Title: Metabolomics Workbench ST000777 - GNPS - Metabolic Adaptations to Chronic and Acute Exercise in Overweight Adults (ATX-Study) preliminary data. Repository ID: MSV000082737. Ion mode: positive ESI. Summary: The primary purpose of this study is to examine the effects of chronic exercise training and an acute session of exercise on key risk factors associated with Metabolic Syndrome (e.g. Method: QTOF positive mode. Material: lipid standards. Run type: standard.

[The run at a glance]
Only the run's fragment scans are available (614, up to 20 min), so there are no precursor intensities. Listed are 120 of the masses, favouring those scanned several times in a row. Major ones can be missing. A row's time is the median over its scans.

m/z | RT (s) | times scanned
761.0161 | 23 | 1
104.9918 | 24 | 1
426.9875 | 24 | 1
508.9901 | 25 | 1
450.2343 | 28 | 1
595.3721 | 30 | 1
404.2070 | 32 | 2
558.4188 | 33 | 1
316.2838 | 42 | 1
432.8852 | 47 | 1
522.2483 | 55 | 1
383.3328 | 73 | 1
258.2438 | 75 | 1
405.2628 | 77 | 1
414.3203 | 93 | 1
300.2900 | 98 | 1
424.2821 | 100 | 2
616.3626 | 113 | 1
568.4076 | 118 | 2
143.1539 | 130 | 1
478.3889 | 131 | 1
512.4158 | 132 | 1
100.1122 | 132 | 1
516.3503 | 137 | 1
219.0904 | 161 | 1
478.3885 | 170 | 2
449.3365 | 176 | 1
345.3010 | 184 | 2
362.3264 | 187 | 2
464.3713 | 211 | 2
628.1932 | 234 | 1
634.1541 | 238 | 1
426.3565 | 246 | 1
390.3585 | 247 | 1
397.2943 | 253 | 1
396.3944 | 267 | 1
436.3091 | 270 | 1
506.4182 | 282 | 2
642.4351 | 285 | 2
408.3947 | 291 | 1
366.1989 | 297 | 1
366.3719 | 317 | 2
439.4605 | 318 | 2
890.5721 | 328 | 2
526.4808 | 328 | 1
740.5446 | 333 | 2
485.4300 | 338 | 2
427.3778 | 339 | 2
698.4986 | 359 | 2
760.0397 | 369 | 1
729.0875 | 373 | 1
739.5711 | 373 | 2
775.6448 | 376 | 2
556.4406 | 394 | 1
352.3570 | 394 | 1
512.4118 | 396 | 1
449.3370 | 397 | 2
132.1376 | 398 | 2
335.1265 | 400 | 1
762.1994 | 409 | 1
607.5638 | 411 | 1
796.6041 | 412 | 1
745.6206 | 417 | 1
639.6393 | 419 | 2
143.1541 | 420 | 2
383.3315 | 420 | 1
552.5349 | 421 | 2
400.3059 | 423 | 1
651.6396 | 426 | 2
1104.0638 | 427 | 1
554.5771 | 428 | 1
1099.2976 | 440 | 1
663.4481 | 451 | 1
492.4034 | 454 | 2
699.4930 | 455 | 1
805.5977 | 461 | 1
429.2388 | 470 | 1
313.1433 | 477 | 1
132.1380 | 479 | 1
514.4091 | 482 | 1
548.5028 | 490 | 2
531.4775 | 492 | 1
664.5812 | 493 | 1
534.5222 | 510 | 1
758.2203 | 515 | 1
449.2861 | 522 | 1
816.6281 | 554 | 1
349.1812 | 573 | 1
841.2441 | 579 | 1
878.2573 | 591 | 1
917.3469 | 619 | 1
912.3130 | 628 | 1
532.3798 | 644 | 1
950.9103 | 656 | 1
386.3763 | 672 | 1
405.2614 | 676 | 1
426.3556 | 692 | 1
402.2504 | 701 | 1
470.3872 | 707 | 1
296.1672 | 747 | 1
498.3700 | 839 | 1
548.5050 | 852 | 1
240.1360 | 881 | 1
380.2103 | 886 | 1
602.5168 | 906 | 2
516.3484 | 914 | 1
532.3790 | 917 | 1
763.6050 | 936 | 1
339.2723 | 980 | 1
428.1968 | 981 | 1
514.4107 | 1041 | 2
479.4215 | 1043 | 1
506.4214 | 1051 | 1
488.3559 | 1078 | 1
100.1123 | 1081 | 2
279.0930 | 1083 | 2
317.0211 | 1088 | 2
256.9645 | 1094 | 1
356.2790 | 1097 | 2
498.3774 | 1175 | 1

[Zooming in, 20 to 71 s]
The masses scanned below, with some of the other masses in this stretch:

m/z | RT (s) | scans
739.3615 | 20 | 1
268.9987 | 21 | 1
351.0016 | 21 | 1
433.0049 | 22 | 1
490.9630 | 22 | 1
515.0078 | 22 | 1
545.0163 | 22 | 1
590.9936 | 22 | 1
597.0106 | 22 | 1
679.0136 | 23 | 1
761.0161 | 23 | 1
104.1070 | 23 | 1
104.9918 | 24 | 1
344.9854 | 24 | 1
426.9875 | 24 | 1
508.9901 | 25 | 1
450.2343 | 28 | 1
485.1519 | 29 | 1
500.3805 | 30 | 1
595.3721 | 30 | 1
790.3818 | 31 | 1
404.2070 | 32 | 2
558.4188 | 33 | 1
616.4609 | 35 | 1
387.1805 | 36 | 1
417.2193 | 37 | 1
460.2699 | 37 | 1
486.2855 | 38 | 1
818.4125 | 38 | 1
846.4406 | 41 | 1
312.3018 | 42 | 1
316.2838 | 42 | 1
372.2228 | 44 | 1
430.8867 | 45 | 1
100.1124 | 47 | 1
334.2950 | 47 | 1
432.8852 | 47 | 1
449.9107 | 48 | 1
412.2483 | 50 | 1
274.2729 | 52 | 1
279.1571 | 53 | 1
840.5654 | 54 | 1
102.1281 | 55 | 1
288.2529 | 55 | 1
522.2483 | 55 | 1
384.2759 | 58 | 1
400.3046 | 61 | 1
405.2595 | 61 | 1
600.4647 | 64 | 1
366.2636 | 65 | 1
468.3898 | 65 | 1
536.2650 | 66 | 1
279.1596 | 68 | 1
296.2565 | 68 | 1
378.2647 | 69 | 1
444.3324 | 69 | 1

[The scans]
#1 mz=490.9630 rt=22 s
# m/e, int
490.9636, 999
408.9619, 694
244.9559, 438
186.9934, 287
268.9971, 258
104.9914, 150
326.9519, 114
Reads as salt cluster ion (C10H15O10ClNa7+). (p = 0.64)

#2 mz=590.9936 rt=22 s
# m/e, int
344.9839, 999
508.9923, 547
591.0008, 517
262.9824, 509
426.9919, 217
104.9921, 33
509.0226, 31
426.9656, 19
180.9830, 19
Reads as inorganic or metal-containing ion. (p = 0.80)

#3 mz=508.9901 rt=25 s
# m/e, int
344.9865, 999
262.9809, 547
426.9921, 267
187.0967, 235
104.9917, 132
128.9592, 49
Reads as inorganic or metal-containing ion. (p = 0.80)

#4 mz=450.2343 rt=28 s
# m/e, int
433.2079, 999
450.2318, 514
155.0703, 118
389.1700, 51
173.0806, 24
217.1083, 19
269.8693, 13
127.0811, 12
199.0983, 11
[M+NH4]+ of C20H32O10, probably 1,4,7,14,17,20-hexaoxacyclohexacosane-8,13,21,26-tetrone, O=C1CCCCC(=O)OCCOCCOC(=O)CCCCC(=O)OCCOCCO1. (p = 0.73). Likely class: Carboxylic acids and derivatives.
Structure candidates for C20H32O10 [M+NH4]+, most likely first:
1,4,7,14,17,20-hexaoxacyclohexacosane-8,13,21,26-tetrone, O=C1CCCCC(=O)OCCOCCOC(=O)CCCCC(=O)OCCOCCO1, p=73%
other, p=27%
Peak assignments:
155.0703 C8H11O3+
433.2079 C20H33O10+
450.2318 precursor

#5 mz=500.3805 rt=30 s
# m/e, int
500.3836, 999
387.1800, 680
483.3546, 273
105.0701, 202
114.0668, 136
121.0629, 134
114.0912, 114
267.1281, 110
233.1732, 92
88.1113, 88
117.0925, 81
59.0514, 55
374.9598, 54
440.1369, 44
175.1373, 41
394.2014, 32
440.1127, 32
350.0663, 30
Ion formula probably C24H54NO9+. A better scan would help confirm this.

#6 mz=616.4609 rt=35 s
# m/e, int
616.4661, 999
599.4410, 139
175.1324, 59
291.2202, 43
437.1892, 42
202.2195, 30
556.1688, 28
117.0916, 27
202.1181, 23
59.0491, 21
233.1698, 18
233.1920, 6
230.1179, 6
Ion formula C30H66NO11+; adduct and structure open. (p = 0.99). Likely class: Organooxygen compounds.
Peak assignments:
59.0491 C3H7O+
117.0916 C6H13O2+
175.1324 C9H19O3+
230.1179 C14H16NO2+
233.1920 C16H25O+
599.4410 C30H63O11+
616.4661 precursor

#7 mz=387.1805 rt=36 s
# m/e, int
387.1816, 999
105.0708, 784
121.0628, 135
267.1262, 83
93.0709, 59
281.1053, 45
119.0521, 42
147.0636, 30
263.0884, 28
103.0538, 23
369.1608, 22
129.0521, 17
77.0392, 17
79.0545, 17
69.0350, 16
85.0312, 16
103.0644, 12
By mass alone: 105.0708 C8H9+, 93.0709 C7H9+.

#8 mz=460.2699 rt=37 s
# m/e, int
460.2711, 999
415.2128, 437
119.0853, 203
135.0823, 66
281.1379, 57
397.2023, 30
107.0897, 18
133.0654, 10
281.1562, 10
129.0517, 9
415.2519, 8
Ion formula probably C26H38NO6+. (p = 0.59).
Peak assignments:
119.0853 C9H11+
281.1379 C15H21O5+
397.2023 C24H29O5+
415.2128 C24H31O6+
460.2711 precursor

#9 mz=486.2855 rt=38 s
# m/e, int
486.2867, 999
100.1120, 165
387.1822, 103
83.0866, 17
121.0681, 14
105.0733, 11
By mass alone: 100.1120 C6H14N+, 83.0866 C6H11+. Ranked ion formulas (unconfirmed): C25H44NO6S+ 0.39.

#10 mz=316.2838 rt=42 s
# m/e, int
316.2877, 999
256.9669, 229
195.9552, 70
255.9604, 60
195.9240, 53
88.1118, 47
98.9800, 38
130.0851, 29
C18H38NO3+; most likely C18H37NO3 as [M+H]+. No structure assigned.

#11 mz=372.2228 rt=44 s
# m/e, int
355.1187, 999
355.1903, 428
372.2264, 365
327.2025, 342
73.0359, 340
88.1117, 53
Neutral losses: CH3NO to 327.2025. By mass alone: 88.1117 C5H14N+.

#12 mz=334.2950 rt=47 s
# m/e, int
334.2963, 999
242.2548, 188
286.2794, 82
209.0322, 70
Ion formula probably C18H40NO4+. Another ion of the same compound would help confirm this.

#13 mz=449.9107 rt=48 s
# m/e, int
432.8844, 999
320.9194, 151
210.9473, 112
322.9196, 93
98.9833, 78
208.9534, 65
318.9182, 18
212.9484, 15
Reads as inorganic or metal-containing ion. (p = 0.80)

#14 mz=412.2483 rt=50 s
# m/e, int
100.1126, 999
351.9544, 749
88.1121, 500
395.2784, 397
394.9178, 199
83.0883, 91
By mass alone: 100.1126 C6H14N+, 88.1121 C5H14N+.

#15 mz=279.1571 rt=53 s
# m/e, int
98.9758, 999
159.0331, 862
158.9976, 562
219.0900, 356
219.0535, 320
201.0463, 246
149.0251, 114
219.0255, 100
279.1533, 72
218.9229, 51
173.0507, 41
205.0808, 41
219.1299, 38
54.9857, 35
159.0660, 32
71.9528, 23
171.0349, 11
Reads as calcium adduct ion (CaC10H27N2O4+). (p = 0.73)

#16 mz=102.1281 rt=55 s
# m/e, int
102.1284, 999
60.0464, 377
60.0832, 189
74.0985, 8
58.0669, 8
Ion formula probably C6H16N+.

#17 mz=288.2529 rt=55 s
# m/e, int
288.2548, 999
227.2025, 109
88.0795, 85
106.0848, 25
Ion formula C16H34NO3+; adduct and structure open. A better scan would help confirm this.

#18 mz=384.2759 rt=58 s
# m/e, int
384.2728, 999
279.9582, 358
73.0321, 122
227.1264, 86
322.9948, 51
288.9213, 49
Ion formula probably C21H38NO5+. A better scan would help confirm this.

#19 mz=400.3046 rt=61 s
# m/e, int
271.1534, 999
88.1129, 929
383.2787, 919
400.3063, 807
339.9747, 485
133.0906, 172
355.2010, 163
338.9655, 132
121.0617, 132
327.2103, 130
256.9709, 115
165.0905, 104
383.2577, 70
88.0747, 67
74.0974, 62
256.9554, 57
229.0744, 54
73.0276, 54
Ion formula probably C22H42NO5+. A better scan would help confirm this. (p = 0.76).
Peak assignments:
73.0276 C3H5O2+
165.0905 C10H13O2+
271.1534 C14H23O5+
383.2787 C22H39O5+
400.3063 precursor

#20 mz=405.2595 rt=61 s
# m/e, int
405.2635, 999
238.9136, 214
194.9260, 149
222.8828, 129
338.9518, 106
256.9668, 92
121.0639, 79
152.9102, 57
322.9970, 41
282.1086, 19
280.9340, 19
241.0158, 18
Ion formula probably C22H38NaO5+. Another ion of the same compound would help confirm this.

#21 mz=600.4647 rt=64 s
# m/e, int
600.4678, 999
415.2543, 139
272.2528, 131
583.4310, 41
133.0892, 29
Ion formula C30H66NO10+; adduct and structure open.

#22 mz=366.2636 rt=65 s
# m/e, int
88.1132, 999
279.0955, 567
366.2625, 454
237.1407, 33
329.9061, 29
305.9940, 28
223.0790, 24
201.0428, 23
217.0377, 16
Ion formula probably C21H36NO4+. A better scan would help confirm this. (p = 0.82).
Peak assignments:
88.1132 C5H14N+
366.2625 precursor

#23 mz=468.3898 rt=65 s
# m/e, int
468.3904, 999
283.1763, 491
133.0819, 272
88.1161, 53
[M+NH4]+ of C24H50O7; a weak lead is Hexaethylene glycol monododecyl ether, CCCCCCCCCCCCOCCOCCOCCOCCOCCOCCO or something close to it. (p = 0.55). Likely class: Organooxygen compounds.
Peak assignments:
283.1763 C12H27O7+
468.3904 precursor

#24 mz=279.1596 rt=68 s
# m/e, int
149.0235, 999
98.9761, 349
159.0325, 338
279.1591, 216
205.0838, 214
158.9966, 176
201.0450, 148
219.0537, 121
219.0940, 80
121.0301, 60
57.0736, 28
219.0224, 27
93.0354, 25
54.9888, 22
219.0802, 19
Reads as calcium adduct ion (CaC10H27N2O4+). (p = 0.73)

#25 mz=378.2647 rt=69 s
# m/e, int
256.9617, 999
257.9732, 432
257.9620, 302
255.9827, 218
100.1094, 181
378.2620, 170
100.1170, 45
Ion formula probably C22H36NO4+. A better scan would help confirm this. Some main peaks are unassigned, so the spectrum may be mixed.

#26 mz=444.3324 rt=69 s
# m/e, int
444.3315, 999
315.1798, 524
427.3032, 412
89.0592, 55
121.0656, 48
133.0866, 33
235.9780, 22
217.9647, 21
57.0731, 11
[M+NH4]+ of C24H42O6; a weak lead is CC(C)(C)CC(C)(C)c1ccc(OCCOCCOCCOCCOCCO)cc1 or something close to it. (p = 0.52). Likely class: Benzene and substituted derivatives.
Structure candidates for C24H42O6 [M+NH4]+, most likely first:
CC(C)(C)CC(C)(C)c1ccc(OCCOCCOCCOCCOCCO)cc1, p=44%
other, p=56%
Peak assignments:
121.0656 C8H9O+
315.1798 C16H27O6+
427.3032 C24H43O6+
444.3315 precursor

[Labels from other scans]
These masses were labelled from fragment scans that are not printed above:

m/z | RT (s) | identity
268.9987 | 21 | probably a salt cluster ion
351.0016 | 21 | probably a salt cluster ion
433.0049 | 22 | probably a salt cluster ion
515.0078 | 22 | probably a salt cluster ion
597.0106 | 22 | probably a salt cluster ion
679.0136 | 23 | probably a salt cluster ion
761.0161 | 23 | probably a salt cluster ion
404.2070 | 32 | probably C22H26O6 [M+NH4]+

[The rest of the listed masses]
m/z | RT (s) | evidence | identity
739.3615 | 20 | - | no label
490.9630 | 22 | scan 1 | probably a salt cluster ion
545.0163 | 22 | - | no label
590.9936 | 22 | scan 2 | probably an inorganic or metal-containing ion
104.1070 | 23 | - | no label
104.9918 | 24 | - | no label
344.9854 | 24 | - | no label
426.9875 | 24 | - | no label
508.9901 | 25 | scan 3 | probably an inorganic or metal-containing ion
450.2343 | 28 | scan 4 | likely 1,4,7,14,17,20-hexaoxacyclohexacosane-8,13,21,26-tetrone, C20H32O10 [M+NH4]+, usually a lab contaminant
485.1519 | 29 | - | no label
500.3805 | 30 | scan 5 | tentatively C24H54NO9+
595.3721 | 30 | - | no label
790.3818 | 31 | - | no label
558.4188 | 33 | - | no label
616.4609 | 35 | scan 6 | C30H66NO11+
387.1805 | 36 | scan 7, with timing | probably [M+H]+ of the molecule that gives 404.2070 (C22H26O6)
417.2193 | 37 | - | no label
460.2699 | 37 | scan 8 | tentatively C26H38NO6+
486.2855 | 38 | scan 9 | no label
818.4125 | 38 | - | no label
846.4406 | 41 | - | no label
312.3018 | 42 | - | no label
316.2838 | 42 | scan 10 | probably C18H37NO3 [M+H]+
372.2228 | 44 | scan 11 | no label
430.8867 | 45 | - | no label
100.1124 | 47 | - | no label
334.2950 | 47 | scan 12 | tentatively C18H40NO4+
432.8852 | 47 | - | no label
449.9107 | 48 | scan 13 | probably an inorganic or metal-containing ion
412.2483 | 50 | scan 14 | no label
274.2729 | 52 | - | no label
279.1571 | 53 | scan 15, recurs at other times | probably a calcium adduct ion (perhaps background, or a peak's tail)
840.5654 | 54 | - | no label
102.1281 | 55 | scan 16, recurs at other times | tentatively C6H16N+ (perhaps background, or a peak's tail)
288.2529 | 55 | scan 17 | probably C16H34NO3+
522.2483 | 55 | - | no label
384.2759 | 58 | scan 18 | tentatively C21H38NO5+
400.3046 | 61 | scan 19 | tentatively C22H42NO5+
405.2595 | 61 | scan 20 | tentatively C22H38NaO5+
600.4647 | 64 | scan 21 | probably C30H66NO10+
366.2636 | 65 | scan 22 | tentatively C21H36NO4+
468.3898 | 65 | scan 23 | tentatively Hexaethylene glycol monododecyl ether or an isomer, C24H50O7 [M+NH4]+, usually a lab contaminant
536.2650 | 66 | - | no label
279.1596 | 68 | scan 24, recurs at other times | probably a calcium adduct ion (perhaps background, or a peak's tail)
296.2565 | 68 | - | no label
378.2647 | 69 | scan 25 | tentatively C22H36NO4+ (the spectrum may be mixed)
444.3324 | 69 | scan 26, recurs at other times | tentatively CC(C)(C)CC(C)(C)c1ccc(OCCOCCOCCOCCOCCO)cc1 or an isomer, C24H42O6 [M+NH4]+, usually a lab contaminant (perhaps background, or a peak's tail)

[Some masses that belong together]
- At 32 s, 2 masses probably come from one molecule, C22H26O6: 404.2070 [M+NH4]+ and 387.1805 [M+H]+.